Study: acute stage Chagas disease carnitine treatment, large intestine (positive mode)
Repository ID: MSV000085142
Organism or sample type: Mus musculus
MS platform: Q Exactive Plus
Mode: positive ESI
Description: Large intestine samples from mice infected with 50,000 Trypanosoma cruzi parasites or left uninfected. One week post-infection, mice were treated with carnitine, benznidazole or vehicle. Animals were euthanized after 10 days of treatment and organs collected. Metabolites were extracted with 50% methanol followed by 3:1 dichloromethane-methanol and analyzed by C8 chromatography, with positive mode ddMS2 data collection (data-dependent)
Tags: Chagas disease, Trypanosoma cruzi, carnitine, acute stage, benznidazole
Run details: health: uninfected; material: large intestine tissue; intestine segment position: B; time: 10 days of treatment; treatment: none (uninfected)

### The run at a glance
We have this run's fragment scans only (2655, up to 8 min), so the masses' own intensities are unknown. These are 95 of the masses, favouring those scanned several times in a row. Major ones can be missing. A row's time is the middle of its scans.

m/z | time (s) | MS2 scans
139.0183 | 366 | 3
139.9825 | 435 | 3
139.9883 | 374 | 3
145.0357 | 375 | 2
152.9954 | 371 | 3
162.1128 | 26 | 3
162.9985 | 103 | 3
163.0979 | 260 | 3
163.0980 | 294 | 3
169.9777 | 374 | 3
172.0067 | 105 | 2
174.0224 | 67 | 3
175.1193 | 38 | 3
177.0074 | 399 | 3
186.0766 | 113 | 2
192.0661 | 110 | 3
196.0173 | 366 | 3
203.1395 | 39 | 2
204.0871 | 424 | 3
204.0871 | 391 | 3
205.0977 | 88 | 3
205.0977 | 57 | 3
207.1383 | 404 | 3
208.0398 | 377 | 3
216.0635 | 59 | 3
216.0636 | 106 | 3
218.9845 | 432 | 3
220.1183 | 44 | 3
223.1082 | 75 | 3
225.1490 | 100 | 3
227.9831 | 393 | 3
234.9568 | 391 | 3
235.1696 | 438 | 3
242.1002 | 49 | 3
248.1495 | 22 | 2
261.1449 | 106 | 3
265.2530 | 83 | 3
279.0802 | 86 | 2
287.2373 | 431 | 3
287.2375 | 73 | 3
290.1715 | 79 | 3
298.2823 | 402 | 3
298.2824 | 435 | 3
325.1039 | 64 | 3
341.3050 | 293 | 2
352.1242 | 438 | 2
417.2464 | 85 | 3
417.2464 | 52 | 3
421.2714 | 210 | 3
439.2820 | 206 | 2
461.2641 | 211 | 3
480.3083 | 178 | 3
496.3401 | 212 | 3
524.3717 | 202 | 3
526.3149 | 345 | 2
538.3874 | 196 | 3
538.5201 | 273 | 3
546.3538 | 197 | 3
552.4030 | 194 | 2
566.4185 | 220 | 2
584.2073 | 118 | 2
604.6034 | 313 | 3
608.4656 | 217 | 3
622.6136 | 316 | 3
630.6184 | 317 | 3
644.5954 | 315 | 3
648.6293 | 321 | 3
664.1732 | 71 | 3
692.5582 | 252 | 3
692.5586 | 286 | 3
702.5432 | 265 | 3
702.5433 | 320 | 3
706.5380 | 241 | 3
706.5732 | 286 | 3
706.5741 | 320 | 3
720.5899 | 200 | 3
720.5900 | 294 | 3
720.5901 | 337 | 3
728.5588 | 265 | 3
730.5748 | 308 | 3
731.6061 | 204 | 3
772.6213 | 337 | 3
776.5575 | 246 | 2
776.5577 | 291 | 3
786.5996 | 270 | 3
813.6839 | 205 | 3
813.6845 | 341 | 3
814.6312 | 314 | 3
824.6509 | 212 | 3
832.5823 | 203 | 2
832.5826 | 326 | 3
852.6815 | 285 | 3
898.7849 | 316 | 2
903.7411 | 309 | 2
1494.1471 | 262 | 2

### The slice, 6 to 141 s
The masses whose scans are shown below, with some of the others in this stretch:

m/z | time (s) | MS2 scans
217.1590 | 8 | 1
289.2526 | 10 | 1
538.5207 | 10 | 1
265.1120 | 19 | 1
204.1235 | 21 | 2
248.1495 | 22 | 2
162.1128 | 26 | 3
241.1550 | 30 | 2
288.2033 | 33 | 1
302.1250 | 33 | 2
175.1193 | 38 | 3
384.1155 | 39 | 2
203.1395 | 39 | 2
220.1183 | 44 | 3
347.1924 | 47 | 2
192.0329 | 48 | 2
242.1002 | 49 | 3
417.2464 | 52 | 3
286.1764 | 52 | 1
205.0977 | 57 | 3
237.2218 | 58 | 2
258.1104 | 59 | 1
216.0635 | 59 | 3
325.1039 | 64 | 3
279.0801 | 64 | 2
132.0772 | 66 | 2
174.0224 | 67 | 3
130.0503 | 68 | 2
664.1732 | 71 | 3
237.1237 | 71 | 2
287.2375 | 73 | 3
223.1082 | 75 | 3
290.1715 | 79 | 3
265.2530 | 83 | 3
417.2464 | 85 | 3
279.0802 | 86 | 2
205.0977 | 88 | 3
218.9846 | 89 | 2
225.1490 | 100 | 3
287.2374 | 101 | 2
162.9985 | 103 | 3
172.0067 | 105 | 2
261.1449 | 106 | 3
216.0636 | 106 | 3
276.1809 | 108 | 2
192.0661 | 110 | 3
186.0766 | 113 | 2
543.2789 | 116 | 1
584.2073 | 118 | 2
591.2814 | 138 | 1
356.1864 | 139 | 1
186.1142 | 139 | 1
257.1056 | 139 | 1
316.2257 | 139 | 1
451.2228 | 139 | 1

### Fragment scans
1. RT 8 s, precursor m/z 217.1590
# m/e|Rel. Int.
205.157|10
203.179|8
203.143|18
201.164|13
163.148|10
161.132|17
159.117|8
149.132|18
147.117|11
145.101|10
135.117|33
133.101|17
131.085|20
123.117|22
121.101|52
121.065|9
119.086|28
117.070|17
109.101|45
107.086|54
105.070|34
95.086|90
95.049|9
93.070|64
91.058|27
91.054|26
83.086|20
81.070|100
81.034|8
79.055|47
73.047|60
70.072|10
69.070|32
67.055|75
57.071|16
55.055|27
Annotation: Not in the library, but it fragments like b-Caryophyllene oxide (C=C1CCC2OC2(C)CCC2C1CC2(C)C) offset by -4.0313 = -H4. 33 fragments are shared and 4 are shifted. So [M+H]+ of C15H20O. Reads as four fewer hydrogens (two more double bonds or rings). Treat the relationship as a lead only.
Peak formulas, by exact mass:
- 163.148 C12H19+ (C3H2O lost)
- 161.132 C12H17+ (C3H4O lost)
- 159.117 C12H15+ (C3H6O lost)
- 149.132 C11H17+ (C4H4O lost)
- 147.117 C11H15+ (C4H6O lost)
- 145.101 C11H13+ (C4H8O lost)
- 135.117 C10H15+ (C5H6O lost)
- 133.101 C10H13+ (C5H8O lost)
- 131.085 C10H11+ (C5H10O lost)
- 123.117 C9H15+ (C6H6O lost)
- 121.101 C9H13+ (C6H8O lost)
- 121.065 C8H9O+ (C7H12 lost)
- 119.086 C9H11+ (C6H10O lost)
- 117.070 C9H9+
- 109.101 C8H13+
- 107.086 C8H11+
- 105.070 C8H9+
- 95.086 C7H11+
- 95.049 C6H7O+
- 93.070 C7H9+
- 91.054 C7H7+
- 83.086 C6H11+
- 81.070 C6H9+
- 81.034 C5H5O+
- 79.055 C6H7+
- 69.070 C5H9+
- 67.055 C5H7+
- 57.071 C4H9+
- 55.055 C4H7+

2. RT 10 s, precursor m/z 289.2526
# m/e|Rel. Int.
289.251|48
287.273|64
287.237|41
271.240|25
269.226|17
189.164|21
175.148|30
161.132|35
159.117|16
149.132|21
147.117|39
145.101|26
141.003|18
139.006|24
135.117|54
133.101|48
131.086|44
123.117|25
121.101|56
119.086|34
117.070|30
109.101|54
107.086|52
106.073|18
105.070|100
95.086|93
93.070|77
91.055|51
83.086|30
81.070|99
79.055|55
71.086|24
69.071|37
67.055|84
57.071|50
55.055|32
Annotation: Composition C20H33O+; not identified further. Estimated probability 1.00.
Peak formulas, by exact mass:
- 289.251 C20H33O+ precursor
- 189.164 C14H21+
- 161.132 C12H17+
- 159.117 C12H15+
- 149.132 C11H17+
- 147.117 C11H15+
- 145.101 C11H13+
- 135.117 C10H15+
- 133.101 C10H13+
- 131.086 C10H11+
- 123.117 C9H15+
- 121.101 C9H13+
- 119.086 C9H11+
- 117.070 C9H9+
- 109.101 C8H13+
- 107.086 C8H11+
- 105.070 C8H9+
- 95.086 C7H11+
- 93.070 C7H9+
- 91.055 C7H7+
- 83.086 C6H11+
- 81.070 C6H9+
- 79.055 C6H7+
- 71.086 C5H11+
- 69.071 C5H9+
- 67.055 C5H7+
- 57.071 C4H9+
- 55.055 C4H7+

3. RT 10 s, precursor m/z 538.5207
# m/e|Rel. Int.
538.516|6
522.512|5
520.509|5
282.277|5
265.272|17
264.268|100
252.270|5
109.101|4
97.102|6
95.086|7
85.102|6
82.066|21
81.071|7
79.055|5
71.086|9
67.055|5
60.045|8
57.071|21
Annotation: C34H67NO3, [M+H]+: Cer 18:1;O2/16:0 or an isomer (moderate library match). Belongs to ceramide.
Peak formulas, by exact mass:
- 538.516 C34H68NO3+ precursor
- 264.268 C18H34N+
- 252.270 C17H34N+
- 95.086 C7H11+
- 82.066 C5H8N+
- 81.071 C6H9+
- 67.055 C5H7+
- 57.071 C4H9+

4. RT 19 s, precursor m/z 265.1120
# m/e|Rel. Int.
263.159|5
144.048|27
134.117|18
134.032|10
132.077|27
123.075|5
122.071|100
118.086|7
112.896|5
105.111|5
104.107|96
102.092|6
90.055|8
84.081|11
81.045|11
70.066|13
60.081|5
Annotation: Composition C12H17N4OS+; not identified further. Estimated probability 1.00. Likely class: Diazines.
Peak formulas, by exact mass:
- 144.048 C6H10NOS+
- 122.071 C6H8N3+
- 102.092 C5H12NO+
- 84.081 C5H10N+
- 81.045 C4H5N2+
- 70.066 C4H8N+
- 60.081 C3H10N+

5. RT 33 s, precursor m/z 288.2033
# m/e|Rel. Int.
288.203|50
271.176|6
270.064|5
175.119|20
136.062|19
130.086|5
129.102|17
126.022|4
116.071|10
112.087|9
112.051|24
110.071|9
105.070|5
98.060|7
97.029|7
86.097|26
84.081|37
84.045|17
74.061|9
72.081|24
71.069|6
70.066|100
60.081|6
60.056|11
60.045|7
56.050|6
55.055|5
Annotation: Ion C12H26N5O3+, likely [M+H]+ of C12H25N5O3; structure open. Estimated probability 0.84. Likely class: Carboxylic acids and derivatives.
Peak formulas, by exact mass:
- 288.203 C12H26N5O3+ precursor
- 271.176 C12H23N4O3+ (NH3 lost)
- 175.119 C6H15N4O2+
- 136.062 C5H6N5+
- 130.086 C6H12NO2+
- 129.102 C6H13N2O+
- 116.071 C5H10NO2+
- 112.087 C5H10N3+
- 112.051 C4H6N3O+
- 110.071 C5H8N3+
- 105.070 C8H9+
- 98.060 C5H8NO+
- 97.029 C5H5O2+
- 86.097 C5H12N+
- 84.081 C5H10N+
- 84.045 C4H6NO+
- 74.061 C3H8NO+
- 72.081 C4H10N+
- 70.066 C4H8N+
- 60.081 C3H10N+
- 60.045 C2H6NO+
- 56.050 C3H6N+
- 55.055 C4H7+

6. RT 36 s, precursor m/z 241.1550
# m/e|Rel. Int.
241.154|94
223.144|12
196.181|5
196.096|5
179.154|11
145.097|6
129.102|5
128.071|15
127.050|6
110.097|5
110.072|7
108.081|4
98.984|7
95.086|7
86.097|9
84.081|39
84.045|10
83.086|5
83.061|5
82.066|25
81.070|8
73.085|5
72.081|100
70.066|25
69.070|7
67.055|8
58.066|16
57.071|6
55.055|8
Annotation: Composition C12H21N2O3+; not identified further. Estimated probability 0.96.
Peak formulas, by exact mass:
- 241.154 C12H21N2O3+ precursor
- 223.144 C12H19N2O2+ (H2O lost)
- 179.154 C11H19N2+ (CH2O3 lost)
- 145.097 C6H13N2O2+ (C6H8O lost)
- 129.102 C6H13N2O+
- 128.071 C6H10NO2+
- 127.050 C5H7N2O2+
- 110.097 C7H12N+
- 108.081 C7H10N+
- 95.086 C7H11+
- 86.097 C5H12N+
- 84.081 C5H10N+
- 84.045 C4H6NO+
- 83.086 C6H11+
- 83.061 C4H7N2+
- 82.066 C5H8N+
- 81.070 C6H9+
- 72.081 C4H10N+
- 70.066 C4H8N+
- 69.070 C5H9+
- 67.055 C5H7+
- 58.066 C3H8N+
- 57.071 C4H9+
- 55.055 C4H7+

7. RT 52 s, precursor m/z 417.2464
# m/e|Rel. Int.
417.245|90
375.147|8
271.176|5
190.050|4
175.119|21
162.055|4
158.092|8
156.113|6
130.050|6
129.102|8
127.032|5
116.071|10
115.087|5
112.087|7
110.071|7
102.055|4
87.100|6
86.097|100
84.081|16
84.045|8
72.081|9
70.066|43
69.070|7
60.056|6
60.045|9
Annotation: Ion C17H33N6O6+, likely [M+H]+ of C17H32N6O6; structure open. Estimated probability 0.98. Likely class: Polypeptides.
Peak formulas, by exact mass:
- 417.245 C17H33N6O6+ precursor
- 190.050 C10H8NO3+
- 175.119 C6H15N4O2+
- 162.055 C9H8NO2+
- 158.092 C6H12N3O2+
- 156.113 C7H14N3O+
- 130.050 C5H8NO3+
- 129.102 C6H13N2O+
- 116.071 C5H10NO2+
- 115.087 C5H11N2O+
- 112.087 C5H10N3+
- 110.071 C5H8N3+
- 102.055 C4H8NO2+
- 86.097 C5H12N+
- 84.081 C5H10N+
- 84.045 C4H6NO+
- 72.081 C4H10N+
- 70.066 C4H8N+
- 69.070 C5H9+
- 60.045 C2H6NO+

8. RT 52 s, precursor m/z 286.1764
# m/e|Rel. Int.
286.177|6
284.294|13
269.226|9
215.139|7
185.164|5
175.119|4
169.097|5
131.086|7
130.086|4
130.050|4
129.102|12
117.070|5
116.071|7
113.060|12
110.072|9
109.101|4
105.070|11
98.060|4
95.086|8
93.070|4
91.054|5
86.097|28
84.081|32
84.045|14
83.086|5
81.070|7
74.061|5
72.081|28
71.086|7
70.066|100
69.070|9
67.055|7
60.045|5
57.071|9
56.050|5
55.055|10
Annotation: Ion C13H24N3O4+, likely [M+H]+ of C13H23N3O4; structure open. Estimated probability 0.98. Likely class: Carboxylic acids and derivatives.
Peak formulas, by exact mass:
- 286.177 C13H24N3O4+ precursor
- 215.139 C10H19N2O3+ (C3H5NO lost)
- 185.164 C10H21N2O+
- 169.097 C8H13N2O2+
- 131.086 C10H11+
- 130.086 C6H12NO2+
- 130.050 C5H8NO3+
- 129.102 C6H13N2O+
- 117.070 C9H9+
- 116.071 C5H10NO2+
- 113.060 C6H9O2+
- 110.072 C5H8N3+
- 109.101 C8H13+
- 105.070 C8H9+
- 98.060 C5H8NO+
- 95.086 C7H11+
- 93.070 C7H9+
- 91.054 C7H7+
- 86.097 C5H12N+
- 84.081 C5H10N+
- 84.045 C4H6NO+
- 83.086 C6H11+
- 81.070 C6H9+
- 74.061 C3H8NO+
- 72.081 C4H10N+
- 71.086 C5H11+
- 70.066 C4H8N+
- 69.070 C5H9+
- 67.055 C5H7+
- 60.045 C2H6NO+
- 57.071 C4H9+
- 56.050 C3H6N+
- 55.055 C4H7+

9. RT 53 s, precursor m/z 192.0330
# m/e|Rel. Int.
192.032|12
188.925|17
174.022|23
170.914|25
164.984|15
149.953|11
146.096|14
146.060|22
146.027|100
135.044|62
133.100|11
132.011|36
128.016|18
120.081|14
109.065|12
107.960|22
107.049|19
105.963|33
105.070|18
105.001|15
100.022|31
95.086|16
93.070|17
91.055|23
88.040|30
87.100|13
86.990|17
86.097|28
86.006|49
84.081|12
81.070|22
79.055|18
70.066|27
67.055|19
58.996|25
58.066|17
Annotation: Ion C6H10NO4S+, likely [M+H]+ of C6H9NO4S; structure open. Estimated probability 0.94.
Chance of each structure for C6H9NO4S [M+H]+:
- 2-(carboxymethyl)-1,3-thiazolidine-4-carboxylic acid, O=C(O)CC1NC(C(=O)O)CS1 0.40
- 2-methyl-1,3-thiazolidine-2,4-dicarboxylic acid, CC1(C(=O)O)NC(C(=O)O)CS1 0.19
- not listed 0.41
Peak formulas, by exact mass:
- 192.032 C6H10NO4S+ precursor
- 174.022 C6H8NO3S+ (H2O lost)
- 146.027 C5H8NO2S+ (CH2O2 lost)
- 132.011 C4H6NO2S+ (C2H4O2 lost)
- 128.016 C5H6NOS+ (CH2O2 + H2O lost)
- 105.001 C3H5O2S+ (C3H5NO2 lost)
- 100.022 C4H6NS+ (C2H4O4 lost)
- 88.040 C3H6NO2+
- 86.990 C3H3OS+
- 86.006 C3H4NS+
- 84.081 C5H10N+
- 81.070 C6H9+
- 79.055 C6H7+
- 70.066 C4H8N+
- 67.055 C5H7+
- 58.996 C2H3S+
- 58.066 C3H8N+

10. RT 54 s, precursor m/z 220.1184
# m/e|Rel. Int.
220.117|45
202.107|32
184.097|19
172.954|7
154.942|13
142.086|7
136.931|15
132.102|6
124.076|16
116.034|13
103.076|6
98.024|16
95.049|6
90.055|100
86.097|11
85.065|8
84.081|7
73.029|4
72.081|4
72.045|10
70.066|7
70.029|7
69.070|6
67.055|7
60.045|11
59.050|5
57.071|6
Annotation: [M+H]+ of C9H17NO5. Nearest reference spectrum pantothenic acid, CC(C)(CO)C(O)C(=O)NCCC(=O)O; the fit is partial, so an isomer is as likely.
Peak formulas, by exact mass:
- 220.117 C9H18NO5+ precursor
- 202.107 C9H16NO4+ (H2O lost)
- 184.097 C9H14NO3+ (2 H2O lost)
- 142.086 C7H12NO2+ (C2H6O3 lost)
- 124.076 C7H10NO+
- 116.034 C4H6NO3+
- 103.076 C5H11O2+
- 98.024 C4H4NO2+
- 95.049 C6H7O+
- 90.055 C3H8NO2+
- 86.097 C5H12N+
- 85.065 C5H9O+
- 73.029 C3H5O2+
- 72.045 C3H6NO+
- 70.029 C3H4NO+
- 69.070 C5H9+
- 67.055 C5H7+
- 59.050 C3H7O+
- 57.071 C4H9+

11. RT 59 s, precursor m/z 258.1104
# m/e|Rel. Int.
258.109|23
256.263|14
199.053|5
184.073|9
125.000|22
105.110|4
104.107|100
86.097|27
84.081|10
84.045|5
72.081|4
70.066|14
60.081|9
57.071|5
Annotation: Best formula C10H21NO4 as [M+K]+; not identified further.
Peak formulas, by exact mass:
- 258.109 C10H21KNO4+ precursor
- 125.000 C4H6KO2+
- 104.107 C5H14NO+
- 86.097 C5H12N+
- 84.081 C5H10N+
- 84.045 C4H6NO+
- 72.081 C4H10N+
- 70.066 C4H8N+
- 60.081 C3H10N+
- 57.071 C4H9+

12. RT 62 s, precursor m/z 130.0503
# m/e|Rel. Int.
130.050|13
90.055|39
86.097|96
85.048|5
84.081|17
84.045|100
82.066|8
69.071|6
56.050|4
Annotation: Composition C5H8NO3+; not identified further. Estimated probability 1.00. Likely class: Carboxylic acids and derivatives. May be an in-source fragment.
Peak formulas, by exact mass:
- 130.050 C5H8NO3+ precursor
- 84.045 C4H6NO+ (CH2O2 lost)
- 56.050 C3H6N+ (C2H2O3 lost)

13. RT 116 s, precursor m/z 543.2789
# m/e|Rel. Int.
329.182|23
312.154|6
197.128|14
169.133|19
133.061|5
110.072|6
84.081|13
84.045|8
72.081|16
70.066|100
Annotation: Ion C23H39N6O9+, likely [M+H]+ of C23H38N6O9; structure open. Estimated probability 0.97. Likely class: Polypeptides.
Chance of each structure for C23H38N6O9 [M+H]+:
- CC(C)C(N)C(=O)NC(CC(=O)O)C(=O)N1CCCC1C(=O)NC(C(=O)NC(CC(N)=O)C(=O)O)C(C)C (in silico) 0.15
- not listed 0.85
Peak formulas, by exact mass:
- 169.133 C9H17N2O+
- 133.061 C4H9N2O3+
- 110.072 C5H8N3+
- 84.081 C5H10N+
- 84.045 C4H6NO+
- 72.081 C4H10N+
- 70.066 C4H8N+

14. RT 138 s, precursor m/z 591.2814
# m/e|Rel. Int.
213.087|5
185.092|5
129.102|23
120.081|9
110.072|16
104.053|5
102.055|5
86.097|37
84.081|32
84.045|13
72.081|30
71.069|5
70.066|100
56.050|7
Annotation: Composition C27H39N6O9+; not identified further. Estimated probability 0.95.
Peak formulas, by exact mass:
- 213.087 C9H13N2O4+
- 185.092 C8H13N2O3+
- 129.102 C6H13N2O+
- 120.081 C8H10N+
- 110.072 C5H8N3+
- 102.055 C4H8NO2+
- 86.097 C5H12N+
- 84.081 C5H10N+
- 84.045 C4H6NO+
- 72.081 C4H10N+
- 70.066 C4H8N+
- 56.050 C3H6N+

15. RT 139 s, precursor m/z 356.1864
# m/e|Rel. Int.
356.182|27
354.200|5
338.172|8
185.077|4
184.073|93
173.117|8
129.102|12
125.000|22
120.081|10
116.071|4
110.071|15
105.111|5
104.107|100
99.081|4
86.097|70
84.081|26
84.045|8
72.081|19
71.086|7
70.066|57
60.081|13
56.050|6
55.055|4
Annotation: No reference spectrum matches. No confident formula. Small ions: 120.081 C8H10N+, 110.071 C5H8N3+, 104.107 C5H14NO+, 86.097 C5H12N+, 84.081 C5H10N+, 84.045 C4H6NO+, 72.081 C4H10N+, 71.086 C5H11+, 70.066 C4H8N+, 60.081 C3H10N+, 56.050 C3H6N+.

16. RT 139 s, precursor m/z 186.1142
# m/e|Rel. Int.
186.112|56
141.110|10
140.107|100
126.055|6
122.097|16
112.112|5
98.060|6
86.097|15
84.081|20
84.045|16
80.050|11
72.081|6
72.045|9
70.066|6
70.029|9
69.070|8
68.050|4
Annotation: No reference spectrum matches. No confident formula. Small ions: 122.097 C8H12N+, 112.112 C7H14N+, 98.060 C5H8NO+, 86.097 C5H12N+, 84.081 C5H10N+, 84.045 C4H6NO+, 80.050 C5H6N+, 72.081 C4H10N+, 72.045 C3H6NO+, 70.066 C4H8N+, 70.029 C3H4NO+, 69.070 C5H9+.

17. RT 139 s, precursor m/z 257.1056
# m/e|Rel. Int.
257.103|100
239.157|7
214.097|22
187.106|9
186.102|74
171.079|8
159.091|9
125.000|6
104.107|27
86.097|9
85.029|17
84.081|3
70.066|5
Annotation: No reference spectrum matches. No confident formula. Small ions: 104.107 C5H14NO+, 86.097 C5H12N+, 85.029 C4H5O2+, 70.066 C4H8N+.

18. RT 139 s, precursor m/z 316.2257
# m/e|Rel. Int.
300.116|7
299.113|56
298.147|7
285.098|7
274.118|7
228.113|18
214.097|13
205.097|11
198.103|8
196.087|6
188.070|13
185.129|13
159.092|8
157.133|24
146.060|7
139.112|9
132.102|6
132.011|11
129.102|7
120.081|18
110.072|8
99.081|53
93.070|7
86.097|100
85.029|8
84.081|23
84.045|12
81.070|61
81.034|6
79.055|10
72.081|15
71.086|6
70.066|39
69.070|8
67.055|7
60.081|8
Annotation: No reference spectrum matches. No confident formula. Small ions: 120.081 C8H10N+, 99.081 C6H11O+, 93.070 C7H9+, 86.097 C5H12N+, 85.029 C4H5O2+, 84.081 C5H10N+, 84.045 C4H6NO+, 81.070 C6H9+, 81.034 C5H5O+, 79.055 C6H7+, 72.081 C4H10N+, 71.086 C5H11+, 70.066 C4H8N+, 69.070 C5H9+, 67.055 C5H7+, 60.081 C3H10N+.

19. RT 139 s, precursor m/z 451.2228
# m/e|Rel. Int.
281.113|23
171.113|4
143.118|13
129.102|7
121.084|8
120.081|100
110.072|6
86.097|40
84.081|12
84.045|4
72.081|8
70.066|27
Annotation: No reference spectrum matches. No confident formula. Small ions: 120.081 C8H10N+, 86.097 C5H12N+, 84.081 C5H10N+, 72.081 C4H10N+, 70.066 C4H8N+.

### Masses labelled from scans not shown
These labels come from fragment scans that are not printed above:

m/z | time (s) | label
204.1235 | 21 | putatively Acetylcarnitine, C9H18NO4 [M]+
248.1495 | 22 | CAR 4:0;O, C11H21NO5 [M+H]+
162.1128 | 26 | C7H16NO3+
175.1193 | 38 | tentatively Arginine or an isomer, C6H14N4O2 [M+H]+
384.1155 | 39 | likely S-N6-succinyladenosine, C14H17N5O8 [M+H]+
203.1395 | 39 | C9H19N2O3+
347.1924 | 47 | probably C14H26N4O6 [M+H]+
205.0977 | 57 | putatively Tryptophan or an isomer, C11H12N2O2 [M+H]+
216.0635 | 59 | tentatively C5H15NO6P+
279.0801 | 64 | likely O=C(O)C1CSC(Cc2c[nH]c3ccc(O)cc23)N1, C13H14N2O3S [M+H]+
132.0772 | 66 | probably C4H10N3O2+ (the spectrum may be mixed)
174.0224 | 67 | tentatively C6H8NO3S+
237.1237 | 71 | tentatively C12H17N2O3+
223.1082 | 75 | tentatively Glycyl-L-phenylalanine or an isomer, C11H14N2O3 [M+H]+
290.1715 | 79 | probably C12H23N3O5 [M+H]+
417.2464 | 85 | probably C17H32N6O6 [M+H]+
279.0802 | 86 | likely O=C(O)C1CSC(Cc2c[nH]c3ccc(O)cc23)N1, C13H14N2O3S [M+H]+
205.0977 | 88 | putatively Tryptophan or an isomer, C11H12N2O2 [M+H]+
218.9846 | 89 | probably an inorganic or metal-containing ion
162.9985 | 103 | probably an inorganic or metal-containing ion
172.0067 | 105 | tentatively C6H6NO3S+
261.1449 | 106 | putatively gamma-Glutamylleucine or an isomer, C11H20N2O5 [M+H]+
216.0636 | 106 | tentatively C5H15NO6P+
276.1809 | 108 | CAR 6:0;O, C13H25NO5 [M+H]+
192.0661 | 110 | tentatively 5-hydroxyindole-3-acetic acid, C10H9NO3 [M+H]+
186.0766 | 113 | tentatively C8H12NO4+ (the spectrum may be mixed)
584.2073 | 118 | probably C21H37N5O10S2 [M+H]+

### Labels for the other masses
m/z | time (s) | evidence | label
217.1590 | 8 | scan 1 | probably C15H20O [M+H]+
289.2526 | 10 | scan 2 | C20H33O+
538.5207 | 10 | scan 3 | tentatively Cer 18:1;O2/16:0 or an isomer, C34H67NO3 [M+H]+
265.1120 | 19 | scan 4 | C12H17N4OS+
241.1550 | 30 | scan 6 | C12H21N2O3+
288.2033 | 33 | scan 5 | probably C12H25N5O3 [M+H]+
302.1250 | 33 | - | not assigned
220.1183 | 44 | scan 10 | tentatively pantothenic acid or an isomer, C9H17NO5 [M+H]+
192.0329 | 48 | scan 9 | probably C6H9NO4S [M+H]+
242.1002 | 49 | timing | probably [M+Na]+ of the molecule that gives 220.1183 (tentatively pantothenic acid or an isomer)
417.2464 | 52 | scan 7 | probably C17H32N6O6 [M+H]+
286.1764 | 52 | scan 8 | probably C13H23N3O4 [M+H]+
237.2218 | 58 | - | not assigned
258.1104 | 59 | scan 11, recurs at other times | probably C10H21NO4 [M+K]+ (perhaps background, or a peak's tail)
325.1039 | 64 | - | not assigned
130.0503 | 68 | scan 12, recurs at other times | C5H8NO3+ (perhaps background, or a peak's tail)
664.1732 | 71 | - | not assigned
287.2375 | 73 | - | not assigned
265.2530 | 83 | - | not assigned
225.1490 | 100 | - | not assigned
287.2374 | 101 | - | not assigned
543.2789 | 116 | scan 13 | probably C23H38N6O9 [M+H]+
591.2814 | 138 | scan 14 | C27H39N6O9+
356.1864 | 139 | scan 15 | not assigned
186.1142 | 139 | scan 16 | not assigned
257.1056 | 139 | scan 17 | not assigned
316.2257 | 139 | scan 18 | not assigned
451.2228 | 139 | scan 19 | not assigned

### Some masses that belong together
- At 44 s, 2 masses probably come from one molecule, tentatively pantothenic acid or an isomer (C9H17NO5): 220.1183 [M+H]+ and 242.1002 [M+Na]+.